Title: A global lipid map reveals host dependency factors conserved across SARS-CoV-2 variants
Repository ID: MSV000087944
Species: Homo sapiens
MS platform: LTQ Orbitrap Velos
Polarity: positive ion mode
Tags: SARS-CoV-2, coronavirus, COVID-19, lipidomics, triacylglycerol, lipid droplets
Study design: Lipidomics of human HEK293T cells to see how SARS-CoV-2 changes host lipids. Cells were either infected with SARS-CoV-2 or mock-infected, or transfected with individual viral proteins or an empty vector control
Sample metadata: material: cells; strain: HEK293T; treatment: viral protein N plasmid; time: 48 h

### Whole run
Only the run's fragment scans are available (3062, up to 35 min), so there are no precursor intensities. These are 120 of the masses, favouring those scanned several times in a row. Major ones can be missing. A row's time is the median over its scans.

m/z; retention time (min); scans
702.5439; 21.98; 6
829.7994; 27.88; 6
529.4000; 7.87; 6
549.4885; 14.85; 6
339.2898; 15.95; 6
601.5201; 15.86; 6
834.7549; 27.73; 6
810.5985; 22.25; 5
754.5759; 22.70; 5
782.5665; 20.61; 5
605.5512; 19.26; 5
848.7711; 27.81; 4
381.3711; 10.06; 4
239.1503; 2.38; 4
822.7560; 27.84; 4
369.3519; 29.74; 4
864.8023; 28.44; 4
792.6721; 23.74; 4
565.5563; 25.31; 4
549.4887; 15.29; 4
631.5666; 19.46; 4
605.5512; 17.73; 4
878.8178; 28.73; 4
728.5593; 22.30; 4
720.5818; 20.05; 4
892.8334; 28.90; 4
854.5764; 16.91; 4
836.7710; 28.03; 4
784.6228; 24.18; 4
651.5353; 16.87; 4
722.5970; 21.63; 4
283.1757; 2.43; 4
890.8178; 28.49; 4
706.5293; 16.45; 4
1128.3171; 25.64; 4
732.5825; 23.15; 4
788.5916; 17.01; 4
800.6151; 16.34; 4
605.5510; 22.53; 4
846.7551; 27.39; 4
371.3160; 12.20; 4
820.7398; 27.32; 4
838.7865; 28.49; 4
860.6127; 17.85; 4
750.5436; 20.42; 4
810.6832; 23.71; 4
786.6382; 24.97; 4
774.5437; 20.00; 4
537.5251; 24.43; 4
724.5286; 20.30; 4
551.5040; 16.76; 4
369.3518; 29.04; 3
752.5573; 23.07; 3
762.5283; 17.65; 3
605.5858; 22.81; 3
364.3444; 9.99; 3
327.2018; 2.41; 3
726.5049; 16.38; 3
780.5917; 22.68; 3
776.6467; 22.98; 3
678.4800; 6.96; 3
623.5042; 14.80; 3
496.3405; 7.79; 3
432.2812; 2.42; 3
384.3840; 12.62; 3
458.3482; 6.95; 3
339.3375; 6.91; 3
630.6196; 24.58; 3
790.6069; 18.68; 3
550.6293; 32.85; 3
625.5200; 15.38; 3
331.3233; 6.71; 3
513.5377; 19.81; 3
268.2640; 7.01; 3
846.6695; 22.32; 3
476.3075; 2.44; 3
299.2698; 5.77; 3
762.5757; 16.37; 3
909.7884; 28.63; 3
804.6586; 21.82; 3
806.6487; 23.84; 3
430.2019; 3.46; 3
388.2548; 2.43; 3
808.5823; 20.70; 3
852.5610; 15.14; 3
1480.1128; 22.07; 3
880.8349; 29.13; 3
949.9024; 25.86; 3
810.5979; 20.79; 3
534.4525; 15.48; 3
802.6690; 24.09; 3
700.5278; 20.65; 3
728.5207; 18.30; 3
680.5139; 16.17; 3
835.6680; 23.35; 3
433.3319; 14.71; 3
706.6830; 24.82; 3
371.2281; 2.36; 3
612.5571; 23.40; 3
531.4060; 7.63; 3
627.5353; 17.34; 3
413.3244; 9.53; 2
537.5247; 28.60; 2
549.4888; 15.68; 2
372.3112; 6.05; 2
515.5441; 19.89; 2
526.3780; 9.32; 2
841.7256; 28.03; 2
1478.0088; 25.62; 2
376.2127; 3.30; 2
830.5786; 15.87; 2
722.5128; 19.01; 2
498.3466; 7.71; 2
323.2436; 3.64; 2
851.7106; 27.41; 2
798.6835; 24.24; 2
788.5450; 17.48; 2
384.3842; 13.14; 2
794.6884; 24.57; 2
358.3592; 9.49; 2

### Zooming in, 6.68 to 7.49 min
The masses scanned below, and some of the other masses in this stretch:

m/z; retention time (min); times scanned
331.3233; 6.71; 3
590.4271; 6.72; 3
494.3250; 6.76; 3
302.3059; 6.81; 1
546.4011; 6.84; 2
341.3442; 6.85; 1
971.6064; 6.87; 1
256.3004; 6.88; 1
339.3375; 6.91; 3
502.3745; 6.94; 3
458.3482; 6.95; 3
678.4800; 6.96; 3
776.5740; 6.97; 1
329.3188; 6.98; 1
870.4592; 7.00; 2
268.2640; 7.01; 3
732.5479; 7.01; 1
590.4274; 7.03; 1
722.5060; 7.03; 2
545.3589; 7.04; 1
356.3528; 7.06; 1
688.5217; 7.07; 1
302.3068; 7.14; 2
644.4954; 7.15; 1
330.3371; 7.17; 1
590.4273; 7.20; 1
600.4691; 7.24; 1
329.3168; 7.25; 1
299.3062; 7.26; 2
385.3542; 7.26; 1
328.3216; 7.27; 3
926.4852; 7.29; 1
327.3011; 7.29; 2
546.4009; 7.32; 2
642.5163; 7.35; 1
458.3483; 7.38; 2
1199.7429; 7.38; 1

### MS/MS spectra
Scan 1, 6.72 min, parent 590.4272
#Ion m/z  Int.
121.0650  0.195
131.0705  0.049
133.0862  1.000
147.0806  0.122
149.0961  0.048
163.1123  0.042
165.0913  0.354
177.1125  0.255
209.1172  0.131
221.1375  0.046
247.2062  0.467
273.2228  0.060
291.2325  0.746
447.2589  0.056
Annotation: Tentatively CCCCCCCCCc1ccc(OCCOCCOCCOCCOCCOCCOCCOCCO)cc1 or a related isomer (C31H56O9, [M+NH4]+). Estimated probability 0.52.
Fragment ions: 447.2589 C22H39O9+; 291.2325 C19H31O2+; 247.2062 C17H27O+; 209.1172 C12H17O3+; 165.0913 C10H13O2+; 163.1123 C11H15O+; 149.0961 C10H13O+; 147.0806 C10H11O+; 131.0705 C6H11O3+; 121.0650 C8H9O+
Candidates for C31H56O9 [M+NH4]+, with the chance of each: 0.32 CCCCCCCCCc1ccc(OCCOCCOCCOCCOCCOCCOCCOCCO)cc1; 0.06 CCCCCCC(C)(C)c1ccc(OCCOCCOCCOCCOCCOCCOCCOCCO)cc1; 0.04 CCC(C)CCC(CC)c1ccc(OCCOCCOCCOCCOCCOCCOCCOCCO)cc1; 0.04 CCCCC(CCCC)c1ccc(OCCOCCOCCOCCOCCOCCOCCOCCO)cc1; 0.03 CCCCCC(C)(CC)c1ccc(OCCOCCOCCOCCOCCOCCOCCOCCO)cc1; 0.51 not listed

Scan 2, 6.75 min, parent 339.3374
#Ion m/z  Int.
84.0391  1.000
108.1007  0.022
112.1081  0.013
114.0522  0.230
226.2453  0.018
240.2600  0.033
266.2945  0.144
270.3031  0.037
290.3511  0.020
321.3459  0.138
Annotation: Best ion formula, uncertain: C21H43N2O+. This scan alone may not settle the call. Much of the strong signal is not assigned to this ion.

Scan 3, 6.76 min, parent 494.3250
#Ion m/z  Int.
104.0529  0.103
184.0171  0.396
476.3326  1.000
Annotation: Best ion formula, uncertain: C24H49NO7P+. This scan alone may not settle the call. Much of the strong signal is not assigned to this ion.

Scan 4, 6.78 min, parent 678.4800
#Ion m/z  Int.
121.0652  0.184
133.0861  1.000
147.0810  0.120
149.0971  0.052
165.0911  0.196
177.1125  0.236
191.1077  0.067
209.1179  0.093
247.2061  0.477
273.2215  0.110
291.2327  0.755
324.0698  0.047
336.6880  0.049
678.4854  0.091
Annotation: Tentatively CCCCCCCCCc1ccc(OCCOCCOCCOCCOCCOCCOCCOCCOCCOCCO)cc1 or a related isomer (C35H64O11, [M+NH4]+). Estimated probability 0.52. Likely class: Phenol ethers.
Fragment ions: 678.4854 C35H68NO11+ precursor; 291.2327 C19H31O2+; 273.2215 C19H29O+; 247.2061 C17H27O+; 209.1179 C12H17O3+; 191.1077 C12H15O2+; 177.1125 C8H17O4+; 165.0911 C10H13O2+; 149.0971 C10H13O+; 147.0810 C10H11O+; 133.0861 C6H13O3+; 121.0652 C8H9O+
Candidates for C35H64O11 [M+NH4]+, with the chance of each: 0.34 CCCCCCCCCc1ccc(OCCOCCOCCOCCOCCOCCOCCOCCOCCOCCO)cc1; 0.06 CC(C)CC(C)CC(C)c1ccc(OCCOCCOCCOCCOCCOCCOCCOCCOCCOCCO)cc1; 0.06 CCC(C)CCC(CC)c1ccc(OCCOCCOCCOCCOCCOCCOCCOCCOCCOCCO)cc1; 0.04 CCCCCCC(C)(C)c1ccc(OCCOCCOCCOCCOCCOCCOCCOCCOCCOCCO)cc1; 0.03 CC(C)CCCCCCc1ccc(OCCOCCOCCOCCOCCOCCOCCOCCOCCOCCO)cc1; 0.47 not listed

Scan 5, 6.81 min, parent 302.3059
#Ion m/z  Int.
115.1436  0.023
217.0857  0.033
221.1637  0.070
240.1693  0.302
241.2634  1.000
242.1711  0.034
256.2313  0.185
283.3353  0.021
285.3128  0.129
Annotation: Composition C18H40NO2+; not identified further. Much of the strong signal is not assigned to this ion.

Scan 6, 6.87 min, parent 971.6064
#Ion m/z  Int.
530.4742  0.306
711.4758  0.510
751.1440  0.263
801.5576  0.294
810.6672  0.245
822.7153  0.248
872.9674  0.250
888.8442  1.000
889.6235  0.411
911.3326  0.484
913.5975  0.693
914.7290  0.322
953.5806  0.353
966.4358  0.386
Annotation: Best ion formula, uncertain: C50H87N2O16+. Another ion of the same compound would help confirm this. Much of the strong signal is not assigned to this ion.

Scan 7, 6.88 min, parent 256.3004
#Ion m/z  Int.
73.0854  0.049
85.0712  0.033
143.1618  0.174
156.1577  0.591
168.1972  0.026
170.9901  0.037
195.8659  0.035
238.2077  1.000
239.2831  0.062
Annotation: Best ion formula, uncertain: C17H38N+. Much of the strong signal is not assigned to this ion.

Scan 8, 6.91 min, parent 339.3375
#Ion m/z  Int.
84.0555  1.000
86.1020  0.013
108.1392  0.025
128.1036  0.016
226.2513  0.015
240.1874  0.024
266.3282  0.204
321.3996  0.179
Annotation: Best ion formula, uncertain: C21H43N2O+. This scan alone may not settle the call. Much of the strong signal is not assigned to this ion.

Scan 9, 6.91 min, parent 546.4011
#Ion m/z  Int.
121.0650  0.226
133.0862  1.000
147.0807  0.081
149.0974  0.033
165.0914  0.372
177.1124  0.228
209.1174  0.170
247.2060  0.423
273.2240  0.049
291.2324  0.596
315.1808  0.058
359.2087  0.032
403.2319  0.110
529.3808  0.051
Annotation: Tentatively CCCCCCCCCc1ccc(OCCOCCOCCOCCOCCOCCOCCO)cc1 or a related isomer (C29H52O8, [M+NH4]+). Estimated probability 0.51.
Fragment ions: 403.2319 C20H35O8+; 315.1808 C16H27O6+; 291.2324 C19H31O2+; 247.2060 C17H27O+; 209.1174 C12H17O3+; 165.0914 C10H13O2+; 147.0807 C10H11O+; 121.0650 C8H9O+
Candidates for C29H52O8 [M+NH4]+, with the chance of each: 0.21 CCCCCCCCCc1ccc(OCCOCCOCCOCCOCCOCCOCCO)cc1; 0.17 CCCCCCC(C)(C)c1ccc(OCCOCCOCCOCCOCCOCCOCCO)cc1; 0.62 not listed

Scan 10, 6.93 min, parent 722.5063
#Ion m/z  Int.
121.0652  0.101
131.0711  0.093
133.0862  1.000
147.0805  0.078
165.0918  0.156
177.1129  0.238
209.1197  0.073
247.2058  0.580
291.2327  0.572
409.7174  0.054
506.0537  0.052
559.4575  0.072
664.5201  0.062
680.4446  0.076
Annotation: Tentatively CCCCCCCCCc1ccc(OCCOCCOCCOCCOCCOCCOCCOCCOCCOCCOCCO)cc1 or a related isomer (C37H68O12, [M+NH4]+). Estimated probability 0.52. Likely class: Phenol ethers.
Fragment ions: 559.4575 C32H63O7+; 291.2327 C19H31O2+; 247.2058 C17H27O+; 177.1129 C8H17O4+; 165.0918 C10H13O2+; 147.0805 C10H11O+; 133.0862 C6H13O3+; 131.0711 C6H11O3+; 121.0652 C8H9O+
Candidates for C37H68O12 [M+NH4]+, with the chance of each: 0.39 CCCCCCCCCc1ccc(OCCOCCOCCOCCOCCOCCOCCOCCOCCOCCOCCO)cc1; 0.05 CCCCCCC(C)(C)c1ccc(OCCOCCOCCOCCOCCOCCOCCOCCOCCOCCOCCO)cc1; 0.05 CCC(C)CCC(CC)c1ccc(OCCOCCOCCOCCOCCOCCOCCOCCOCCOCCOCCO)cc1; 0.04 CCCCCC(C)(CC)c1ccc(OCCOCCOCCOCCOCCOCCOCCOCCOCCOCCOCCO)cc1; 0.47 not listed

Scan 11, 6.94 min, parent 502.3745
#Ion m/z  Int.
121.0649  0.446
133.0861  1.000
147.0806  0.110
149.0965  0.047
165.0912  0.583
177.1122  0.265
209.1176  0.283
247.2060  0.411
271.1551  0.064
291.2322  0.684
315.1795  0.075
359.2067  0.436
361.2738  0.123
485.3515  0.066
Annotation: Tentatively CCCCCCCCCc1ccc(OCCOCCOCCOCCOCCOCCO)cc1 or a related isomer (C27H48O7, [M+NH4]+). Estimated probability 0.51. Likely class: Benzene and substituted derivatives.
Fragment ions: 359.2067 C18H31O7+; 315.1795 C16H27O6+; 271.1551 C14H23O5+; 247.2060 C17H27O+; 209.1176 C12H17O3+; 165.0912 C10H13O2+; 149.0965 C10H13O+; 147.0806 C10H11O+; 121.0649 C8H9O+
Candidates for C27H48O7 [M+NH4]+, with the chance of each: 0.37 CCCCCCCCCc1ccc(OCCOCCOCCOCCOCCOCCO)cc1; 0.29 CCCCCCC(C)(C)c1ccc(OCCOCCOCCOCCOCCOCCO)cc1; 0.04 CCC(C)CCC(CC)c1ccc(OCCOCCOCCOCCOCCOCCO)cc1; 0.30 not listed

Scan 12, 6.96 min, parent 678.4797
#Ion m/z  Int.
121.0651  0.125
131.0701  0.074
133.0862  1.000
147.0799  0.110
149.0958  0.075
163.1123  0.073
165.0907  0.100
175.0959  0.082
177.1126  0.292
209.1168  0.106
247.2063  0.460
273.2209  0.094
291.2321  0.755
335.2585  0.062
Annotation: Tentatively CCCCCCCCCc1ccc(OCCOCCOCCOCCOCCOCCOCCOCCOCCOCCO)cc1 or a related isomer (C35H64O11, [M+NH4]+). Estimated probability 0.52. Likely class: Phenol ethers.
Fragment ions: 335.2585 C21H35O3+; 291.2321 C19H31O2+; 273.2209 C19H29O+; 247.2063 C17H27O+; 209.1168 C12H17O3+; 177.1126 C8H17O4+; 175.0959 C8H15O4+; 165.0907 C10H13O2+; 163.1123 C11H15O+; 149.0958 C10H13O+; 147.0799 C10H11O+; 133.0862 C6H13O3+; 131.0701 C6H11O3+; 121.0651 C8H9O+
Candidates for C35H64O11 [M+NH4]+, with the chance of each: 0.34 CCCCCCCCCc1ccc(OCCOCCOCCOCCOCCOCCOCCOCCOCCOCCO)cc1; 0.06 CC(C)CC(C)CC(C)c1ccc(OCCOCCOCCOCCOCCOCCOCCOCCOCCOCCO)cc1; 0.06 CCC(C)CCC(CC)c1ccc(OCCOCCOCCOCCOCCOCCOCCOCCOCCOCCO)cc1; 0.04 CCCCCCC(C)(C)c1ccc(OCCOCCOCCOCCOCCOCCOCCOCCOCCOCCO)cc1; 0.03 CC(C)CCCCCCc1ccc(OCCOCCOCCOCCOCCOCCOCCOCCOCCOCCO)cc1; 0.47 not listed

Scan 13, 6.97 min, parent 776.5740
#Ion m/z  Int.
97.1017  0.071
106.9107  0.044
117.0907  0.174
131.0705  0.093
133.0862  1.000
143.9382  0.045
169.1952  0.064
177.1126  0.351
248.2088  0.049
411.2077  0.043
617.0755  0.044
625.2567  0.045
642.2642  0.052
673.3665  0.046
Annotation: Tentatively CCCCCCCCCCCCOCCOCCOCCOCCOCCOCCOCCOCCOCCOCCOCCOCCOCCO or a related isomer (C38H78O14, [M+NH4]+). Estimated probability 0.54. Likely class: Organooxygen compounds.
Fragment ions: 177.1126 C8H17O4+; 169.1952 C12H25+; 133.0862 C6H13O3+; 131.0705 C6H11O3+; 117.0907 C6H13O2+; 97.1017 C7H13+

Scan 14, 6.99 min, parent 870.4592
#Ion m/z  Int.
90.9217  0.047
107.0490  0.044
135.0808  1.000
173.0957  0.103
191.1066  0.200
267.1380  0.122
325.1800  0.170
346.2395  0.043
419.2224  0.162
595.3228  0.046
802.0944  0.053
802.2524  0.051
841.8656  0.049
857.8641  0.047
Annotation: Likely formula C54H60O9 ([M+NH4]+, ion C54H64NO9+). Estimated probability 0.81.
Fragment ions: 595.3228 C42H43O3+; 419.2224 C27H31O4+; 325.1800 C21H25O3+; 267.1380 C18H19O2+; 191.1066 C12H15O2+; 173.0957 C12H13O+; 135.0808 C9H11O+; 107.0490 C7H7O+
Candidates for C54H60O9 [M+NH4]+, with the chance of each: 0.20 CC(C)(c1ccc(O)cc1)c1ccc(OCC(O)COc2ccc(C(C)(C)c3ccc(OCC(O)COc4ccc(C(C)(C)c5ccc(OCC6CO6)cc5)cc4)cc3)cc2)cc1 (in silico); 0.04 CC1(C)c2ccc(cc2)OCC(O)COc2ccc(cc2)C(C)(C)c2ccc(cc2)OCC(O)COc2ccc(cc2)C(C)(C)c2ccc(cc2)OCC(O)COc2ccc1cc2; 0.76 not listed

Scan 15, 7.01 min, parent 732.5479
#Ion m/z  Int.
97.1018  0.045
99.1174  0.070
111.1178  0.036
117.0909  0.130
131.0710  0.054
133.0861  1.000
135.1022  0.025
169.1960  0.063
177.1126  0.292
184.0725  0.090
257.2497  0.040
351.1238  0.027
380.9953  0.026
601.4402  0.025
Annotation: Tentatively CCCCCCCCCCCCOCCOCCOCCOCCOCCOCCOCCOCCOCCOCCOCCOCCO or a related isomer (C36H74O13, [M+NH4]+). Estimated probability 0.55.
Fragment ions: 177.1126 C8H17O4+; 169.1960 C12H25+; 133.0861 C6H13O3+; 131.0710 C6H11O3+; 117.0909 C6H13O2+; 99.1174 C7H15+; 97.1018 C7H13+

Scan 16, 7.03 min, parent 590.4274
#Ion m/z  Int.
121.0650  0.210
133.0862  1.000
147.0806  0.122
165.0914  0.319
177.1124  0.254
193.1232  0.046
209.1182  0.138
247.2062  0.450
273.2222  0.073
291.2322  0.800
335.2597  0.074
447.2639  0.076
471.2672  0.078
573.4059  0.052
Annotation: Tentatively CCCCCCCCCc1ccc(OCCOCCOCCOCCOCCOCCOCCOCCO)cc1 or a related isomer (C31H56O9, [M+NH4]+). Estimated probability 0.52.
Fragment ions: 291.2322 C19H31O2+; 273.2222 C19H29O+; 247.2062 C17H27O+; 209.1182 C12H17O3+; 193.1232 C12H17O2+; 165.0914 C10H13O2+; 147.0806 C10H11O+; 121.0650 C8H9O+
Candidates for C31H56O9 [M+NH4]+, with the chance of each: 0.29 CCCCCCCCCc1ccc(OCCOCCOCCOCCOCCOCCOCCOCCO)cc1; 0.04 CCC(C)CCC(CC)c1ccc(OCCOCCOCCOCCOCCOCCOCCOCCO)cc1; 0.04 CCCCCCC(C)(C)c1ccc(OCCOCCOCCOCCOCCOCCOCCOCCO)cc1; 0.03 CCCCC(CCCC)c1ccc(OCCOCCOCCOCCOCCOCCOCCOCCO)cc1; 0.60 not listed

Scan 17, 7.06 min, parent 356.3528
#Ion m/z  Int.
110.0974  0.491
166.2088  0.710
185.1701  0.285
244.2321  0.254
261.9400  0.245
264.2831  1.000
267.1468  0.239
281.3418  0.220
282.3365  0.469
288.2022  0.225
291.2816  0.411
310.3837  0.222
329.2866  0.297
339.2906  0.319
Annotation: Best ion formula, uncertain: C22H46NO2+. Much of the strong signal is not assigned to this ion.

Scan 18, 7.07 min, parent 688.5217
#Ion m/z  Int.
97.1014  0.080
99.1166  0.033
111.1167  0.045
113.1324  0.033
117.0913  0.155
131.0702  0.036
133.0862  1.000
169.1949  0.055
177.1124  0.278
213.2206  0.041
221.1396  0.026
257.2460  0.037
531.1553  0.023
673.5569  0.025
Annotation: Tentatively CCCCCCCCCCCCOCCOCCOCCOCCOCCOCCOCCOCCOCCOCCOCCO or a related isomer (C34H70O12, [M+NH4]+). Estimated probability 0.68.
Fragment ions: 213.2206 C14H29O+; 177.1124 C8H17O4+; 169.1949 C12H25+; 133.0862 C6H13O3+; 117.0913 C6H13O2+; 111.1167 C8H15+; 97.1014 C7H13+

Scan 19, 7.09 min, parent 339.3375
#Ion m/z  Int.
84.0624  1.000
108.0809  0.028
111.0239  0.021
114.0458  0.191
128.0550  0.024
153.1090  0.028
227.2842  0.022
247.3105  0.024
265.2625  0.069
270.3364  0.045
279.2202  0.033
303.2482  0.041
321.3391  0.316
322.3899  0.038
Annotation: Best ion formula, uncertain: C21H43N2O+. This scan alone may not settle the call. Much of the strong signal is not assigned to this ion.

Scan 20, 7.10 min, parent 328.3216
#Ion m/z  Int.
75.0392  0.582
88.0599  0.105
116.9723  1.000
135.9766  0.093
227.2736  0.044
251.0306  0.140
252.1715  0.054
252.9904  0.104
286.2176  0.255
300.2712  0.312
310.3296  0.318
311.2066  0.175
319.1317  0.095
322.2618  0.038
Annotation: Best ion formula, uncertain: C20H42NO2+. Much of the strong signal is not assigned to this ion.

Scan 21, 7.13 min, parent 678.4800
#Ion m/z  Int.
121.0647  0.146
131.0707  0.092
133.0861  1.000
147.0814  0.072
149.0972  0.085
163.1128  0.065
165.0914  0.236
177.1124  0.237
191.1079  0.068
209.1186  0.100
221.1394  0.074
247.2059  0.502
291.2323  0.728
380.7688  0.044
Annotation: Tentatively CCCCCCCCCc1ccc(OCCOCCOCCOCCOCCOCCOCCOCCOCCOCCO)cc1 or a related isomer (C35H64O11, [M+NH4]+). Estimated probability 0.52. Likely class: Phenol ethers.
Fragment ions: 291.2323 C19H31O2+; 247.2059 C17H27O+; 221.1394 C10H21O5+; 177.1124 C8H17O4+; 165.0914 C10H13O2+; 163.1128 C11H15O+; 149.0972 C10H13O+; 147.0814 C10H11O+; 133.0861 C6H13O3+; 131.0707 C6H11O3+; 121.0647 C8H9O+
Candidates for C35H64O11 [M+NH4]+, with the chance of each: 0.34 CCCCCCCCCc1ccc(OCCOCCOCCOCCOCCOCCOCCOCCOCCOCCO)cc1; 0.06 CC(C)CC(C)CC(C)c1ccc(OCCOCCOCCOCCOCCOCCOCCOCCOCCOCCO)cc1; 0.06 CCC(C)CCC(CC)c1ccc(OCCOCCOCCOCCOCCOCCOCCOCCOCCOCCO)cc1; 0.04 CCCCCCC(C)(C)c1ccc(OCCOCCOCCOCCOCCOCCOCCOCCOCCOCCO)cc1; 0.03 CC(C)CCCCCCc1ccc(OCCOCCOCCOCCOCCOCCOCCOCCOCCOCCO)cc1; 0.47 not listed

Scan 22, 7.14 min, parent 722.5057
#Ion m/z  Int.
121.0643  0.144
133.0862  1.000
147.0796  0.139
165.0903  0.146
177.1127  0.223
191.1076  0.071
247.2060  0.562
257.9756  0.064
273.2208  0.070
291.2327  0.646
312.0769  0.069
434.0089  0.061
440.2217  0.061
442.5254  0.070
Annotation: Tentatively CCCCCCCCCc1ccc(OCCOCCOCCOCCOCCOCCOCCOCCOCCOCCOCCO)cc1 or a related isomer (C37H68O12, [M+NH4]+). Estimated probability 0.52. Likely class: Phenol ethers.
Fragment ions: 291.2327 C19H31O2+; 273.2208 C19H29O+; 247.2060 C17H27O+; 191.1076 C12H15O2+; 177.1127 C8H17O4+; 165.0903 C10H13O2+; 133.0862 C6H13O3+; 121.0643 C8H9O+
Candidates for C37H68O12 [M+NH4]+, with the chance of each: 0.39 CCCCCCCCCc1ccc(OCCOCCOCCOCCOCCOCCOCCOCCOCCOCCOCCO)cc1; 0.05 CCCCCCC(C)(C)c1ccc(OCCOCCOCCOCCOCCOCCOCCOCCOCCOCCOCCO)cc1; 0.05 CCC(C)CCC(CC)c1ccc(OCCOCCOCCOCCOCCOCCOCCOCCOCCOCCOCCO)cc1; 0.04 CCCCCC(C)(CC)c1ccc(OCCOCCOCCOCCOCCOCCOCCOCCOCCOCCOCCO)cc1; 0.47 not listed

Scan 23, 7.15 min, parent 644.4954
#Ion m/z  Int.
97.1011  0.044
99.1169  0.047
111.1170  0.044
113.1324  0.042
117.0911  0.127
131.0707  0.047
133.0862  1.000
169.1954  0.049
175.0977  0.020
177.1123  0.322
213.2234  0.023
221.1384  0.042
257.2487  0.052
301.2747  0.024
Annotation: Tentatively CCCCCCCCCCCCOCCOCCOCCOCCOCCOCCOCCOCCOCCOCCO or a related isomer (C32H66O11, [M+NH4]+). Estimated probability 0.70. Likely class: Organooxygen compounds.
Fragment ions: 257.2487 C16H33O2+; 221.1384 C10H21O5+; 177.1123 C8H17O4+; 169.1954 C12H25+; 133.0862 C6H13O3+; 131.0707 C6H11O3+; 117.0911 C6H13O2+; 113.1324 C8H17+; 111.1170 C8H15+; 99.1169 C7H15+; 97.1011 C7H13+

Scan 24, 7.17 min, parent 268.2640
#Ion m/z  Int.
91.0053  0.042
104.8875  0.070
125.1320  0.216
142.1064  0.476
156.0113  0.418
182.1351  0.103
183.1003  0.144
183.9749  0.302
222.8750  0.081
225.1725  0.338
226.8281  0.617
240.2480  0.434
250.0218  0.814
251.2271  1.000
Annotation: Best ion formula, uncertain: C17H34NO+. This scan alone may not settle the call. Much of the strong signal is not assigned to this ion.

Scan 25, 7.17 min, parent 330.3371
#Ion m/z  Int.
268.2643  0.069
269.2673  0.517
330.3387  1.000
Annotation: Best ion formula, uncertain: C20H44NO2+. This scan alone may not settle the call.

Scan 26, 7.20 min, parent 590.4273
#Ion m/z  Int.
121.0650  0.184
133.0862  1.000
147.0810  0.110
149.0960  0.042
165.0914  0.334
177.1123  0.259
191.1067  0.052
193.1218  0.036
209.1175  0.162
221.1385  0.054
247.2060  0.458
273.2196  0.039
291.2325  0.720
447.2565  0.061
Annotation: Tentatively CCCCCCCCCc1ccc(OCCOCCOCCOCCOCCOCCOCCOCCO)cc1 or a related isomer (C31H56O9, [M+NH4]+). Estimated probability 0.52.
Fragment ions: 291.2325 C19H31O2+; 247.2060 C17H27O+; 209.1175 C12H17O3+; 191.1067 C12H15O2+; 165.0914 C10H13O2+; 149.0960 C10H13O+; 147.0810 C10H11O+; 121.0650 C8H9O+
Candidates for C31H56O9 [M+NH4]+, with the chance of each: 0.32 CCCCCCCCCc1ccc(OCCOCCOCCOCCOCCOCCOCCOCCO)cc1; 0.06 CCCCCCC(C)(C)c1ccc(OCCOCCOCCOCCOCCOCCOCCOCCO)cc1; 0.04 CCC(C)CCC(CC)c1ccc(OCCOCCOCCOCCOCCOCCOCCOCCO)cc1; 0.04 CCCCC(CCCC)c1ccc(OCCOCCOCCOCCOCCOCCOCCOCCO)cc1; 0.03 CCCCCC(C)(CC)c1ccc(OCCOCCOCCOCCOCCOCCOCCOCCO)cc1; 0.51 not listed

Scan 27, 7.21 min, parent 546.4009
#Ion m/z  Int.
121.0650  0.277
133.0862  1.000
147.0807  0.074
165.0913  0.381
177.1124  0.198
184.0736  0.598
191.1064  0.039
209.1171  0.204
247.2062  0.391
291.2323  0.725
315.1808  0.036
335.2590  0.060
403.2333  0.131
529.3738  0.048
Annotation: Low-mass fragments fit 165.0913 C10H13O2+, 133.0862 C6H13O3+, 121.0650 C8H9O+.

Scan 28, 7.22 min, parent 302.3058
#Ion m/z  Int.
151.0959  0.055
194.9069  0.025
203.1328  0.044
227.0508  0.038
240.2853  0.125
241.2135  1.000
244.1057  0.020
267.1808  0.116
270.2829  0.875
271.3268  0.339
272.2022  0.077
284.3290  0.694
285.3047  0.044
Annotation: Composition C18H40NO2+; not identified further. Much of the strong signal is not assigned to this ion.

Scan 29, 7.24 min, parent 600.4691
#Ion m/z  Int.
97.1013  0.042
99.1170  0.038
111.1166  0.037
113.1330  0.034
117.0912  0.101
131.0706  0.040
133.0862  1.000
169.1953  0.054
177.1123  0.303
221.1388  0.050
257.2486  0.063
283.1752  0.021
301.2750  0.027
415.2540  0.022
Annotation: Likely Polidocanol, CCCCCCCCCCCCOCCOCCOCCOCCOCCOCCOCCOCCOCCO or a close isomer (C30H62O10, [M+NH4]+). Estimated probability 0.76. Likely class: Organooxygen compounds.
Fragment ions: 257.2486 C16H33O2+; 221.1388 C10H21O5+; 177.1123 C8H17O4+; 169.1953 C12H25+; 133.0862 C6H13O3+; 131.0706 C6H11O3+; 117.0912 C6H13O2+; 97.1013 C7H13+

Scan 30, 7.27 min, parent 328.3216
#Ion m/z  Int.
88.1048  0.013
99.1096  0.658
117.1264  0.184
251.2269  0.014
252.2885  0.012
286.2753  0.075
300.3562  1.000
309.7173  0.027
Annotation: Composition C20H42NO2+; not identified further. Much of the strong signal is not assigned to this ion.

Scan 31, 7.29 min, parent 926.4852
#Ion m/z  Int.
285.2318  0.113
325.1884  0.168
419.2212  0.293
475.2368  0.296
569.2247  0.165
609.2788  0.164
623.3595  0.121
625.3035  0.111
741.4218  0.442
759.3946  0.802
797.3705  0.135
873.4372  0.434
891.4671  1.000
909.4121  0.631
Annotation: Composition C57H68NO10+; not identified further. Estimated probability 0.92. Likely class: Benzene and substituted derivatives. This scan alone may not settle the call.
Fragment ions: 873.4372 C57H61O8+ (2 H2O + NH3 lost); 797.3705 C50H53O9+; 759.3946 C51H53NO5+•; 741.4218 C45H59NO8+•; 623.3595 C37H51O8+; 569.2247 C30H35NO10+•; 475.2368 C29H33NO5+•; 419.2212 C27H31O4+; 325.1884 C17H27NO5+•

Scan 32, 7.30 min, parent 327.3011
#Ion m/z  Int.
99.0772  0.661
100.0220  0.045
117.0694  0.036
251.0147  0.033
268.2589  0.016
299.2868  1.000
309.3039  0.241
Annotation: Best ion formula, uncertain: C19H39N2O2+. Much of the strong signal is not assigned to this ion.

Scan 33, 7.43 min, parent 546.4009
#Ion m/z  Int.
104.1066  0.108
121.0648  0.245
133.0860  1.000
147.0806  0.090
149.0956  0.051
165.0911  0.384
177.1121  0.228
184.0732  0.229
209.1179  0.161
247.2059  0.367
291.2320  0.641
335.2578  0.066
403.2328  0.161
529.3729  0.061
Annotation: Tentatively CCCCCCCCCc1ccc(OCCOCCOCCOCCOCCOCCOCCO)cc1 or a related isomer (C29H52O8, [M+NH4]+). Estimated probability 0.51.
Fragment ions: 529.3729 C29H53O8+ (NH3 lost); 403.2328 C20H35O8+; 291.2320 C19H31O2+; 247.2059 C17H27O+; 209.1179 C12H17O3+; 165.0911 C10H13O2+; 149.0956 C10H13O+; 147.0806 C10H11O+; 121.0648 C8H9O+
Candidates for C29H52O8 [M+NH4]+, with the chance of each: 0.21 CCCCCCCCCc1ccc(OCCOCCOCCOCCOCCOCCOCCO)cc1; 0.17 CCCCCCC(C)(C)c1ccc(OCCOCCOCCOCCOCCOCCOCCO)cc1; 0.62 not listed

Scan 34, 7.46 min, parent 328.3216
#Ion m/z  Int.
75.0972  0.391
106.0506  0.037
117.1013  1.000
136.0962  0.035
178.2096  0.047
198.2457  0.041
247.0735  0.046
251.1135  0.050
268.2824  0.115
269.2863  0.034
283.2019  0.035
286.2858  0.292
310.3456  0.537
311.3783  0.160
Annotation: Composition C20H42NO2+; not identified further. Much of the strong signal is not assigned to this ion.

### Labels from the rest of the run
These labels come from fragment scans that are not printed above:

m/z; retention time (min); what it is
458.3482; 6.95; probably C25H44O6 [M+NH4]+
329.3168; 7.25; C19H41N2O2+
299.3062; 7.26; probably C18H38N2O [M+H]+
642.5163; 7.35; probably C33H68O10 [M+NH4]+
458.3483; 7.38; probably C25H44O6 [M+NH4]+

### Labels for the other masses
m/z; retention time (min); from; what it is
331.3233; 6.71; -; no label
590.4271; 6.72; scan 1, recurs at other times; tentatively CCCCCCCCCc1ccc(OCCOCCOCCOCCOCCOCCOCCOCCO)cc1 or an isomer, C31H56O9 [M+NH4]+, usually a lab contaminant (perhaps background, or a peak's tail)
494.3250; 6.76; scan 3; tentatively C24H49NO7P+ (the spectrum may be mixed)
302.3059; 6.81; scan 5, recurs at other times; probably C18H40NO2+ (the spectrum may be mixed) (perhaps background, or a peak's tail)
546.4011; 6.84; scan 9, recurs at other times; tentatively CCCCCCCCCc1ccc(OCCOCCOCCOCCOCCOCCOCCO)cc1 or an isomer, C29H52O8 [M+NH4]+, usually a lab contaminant (perhaps background, or a peak's tail)
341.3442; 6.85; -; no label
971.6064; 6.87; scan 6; tentatively C50H87N2O16+ (the spectrum may be mixed)
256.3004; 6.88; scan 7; tentatively C17H38N+ (the spectrum may be mixed)
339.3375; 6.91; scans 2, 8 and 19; tentatively C21H43N2O+ (the spectrum may be mixed)
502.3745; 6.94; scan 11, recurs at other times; tentatively CCCCCCCCCc1ccc(OCCOCCOCCOCCOCCOCCO)cc1 or an isomer, C27H48O7 [M+NH4]+, usually a lab contaminant (perhaps background, or a peak's tail)
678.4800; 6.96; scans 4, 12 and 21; tentatively CCCCCCCCCc1ccc(OCCOCCOCCOCCOCCOCCOCCOCCOCCOCCO)cc1 or an isomer, C35H64O11 [M+NH4]+, usually a lab contaminant
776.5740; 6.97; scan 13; tentatively CCCCCCCCCCCCOCCOCCOCCOCCOCCOCCOCCOCCOCCOCCOCCOCCOCCO or an isomer, C38H78O14 [M+NH4]+, usually a lab contaminant
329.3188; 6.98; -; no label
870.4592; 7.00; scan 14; probably C54H60O9 [M+NH4]+
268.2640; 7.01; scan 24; tentatively C17H34NO+ (the spectrum may be mixed)
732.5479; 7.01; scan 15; tentatively CCCCCCCCCCCCOCCOCCOCCOCCOCCOCCOCCOCCOCCOCCOCCOCCO or an isomer, C36H74O13 [M+NH4]+, usually a lab contaminant
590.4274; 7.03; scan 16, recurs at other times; tentatively CCCCCCCCCc1ccc(OCCOCCOCCOCCOCCOCCOCCOCCO)cc1 or an isomer, C31H56O9 [M+NH4]+, usually a lab contaminant (perhaps background, or a peak's tail)
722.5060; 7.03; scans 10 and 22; tentatively CCCCCCCCCc1ccc(OCCOCCOCCOCCOCCOCCOCCOCCOCCOCCOCCO)cc1 or an isomer, C37H68O12 [M+NH4]+, usually a lab contaminant
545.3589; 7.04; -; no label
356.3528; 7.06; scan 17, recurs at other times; tentatively C22H46NO2+ (the spectrum may be mixed) (perhaps background, or a peak's tail)
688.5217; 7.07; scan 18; tentatively CCCCCCCCCCCCOCCOCCOCCOCCOCCOCCOCCOCCOCCOCCOCCO or an isomer, C34H70O12 [M+NH4]+, usually a lab contaminant
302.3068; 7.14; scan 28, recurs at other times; probably C18H40NO2+ (the spectrum may be mixed) (perhaps background, or a peak's tail)
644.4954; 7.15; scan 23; tentatively CCCCCCCCCCCCOCCOCCOCCOCCOCCOCCOCCOCCOCCOCCO or an isomer, C32H66O11 [M+NH4]+, usually a lab contaminant
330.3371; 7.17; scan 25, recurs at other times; tentatively C20H44NO2+ (perhaps background, or a peak's tail)
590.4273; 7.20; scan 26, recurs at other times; tentatively CCCCCCCCCc1ccc(OCCOCCOCCOCCOCCOCCOCCOCCO)cc1 or an isomer, C31H56O9 [M+NH4]+, usually a lab contaminant (perhaps background, or a peak's tail)
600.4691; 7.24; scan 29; likely Polidocanol or an isomer, C30H62O10 [M+NH4]+, usually a lab contaminant
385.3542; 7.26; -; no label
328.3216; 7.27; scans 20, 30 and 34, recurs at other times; tentatively C20H42NO2+ (the spectrum may be mixed) (perhaps background, or a peak's tail)
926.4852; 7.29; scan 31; probably C57H68NO10+
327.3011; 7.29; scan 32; tentatively C19H39N2O2+ (the spectrum may be mixed)
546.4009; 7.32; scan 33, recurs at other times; tentatively CCCCCCCCCc1ccc(OCCOCCOCCOCCOCCOCCOCCO)cc1 or an isomer, C29H52O8 [M+NH4]+, usually a lab contaminant (perhaps background, or a peak's tail)
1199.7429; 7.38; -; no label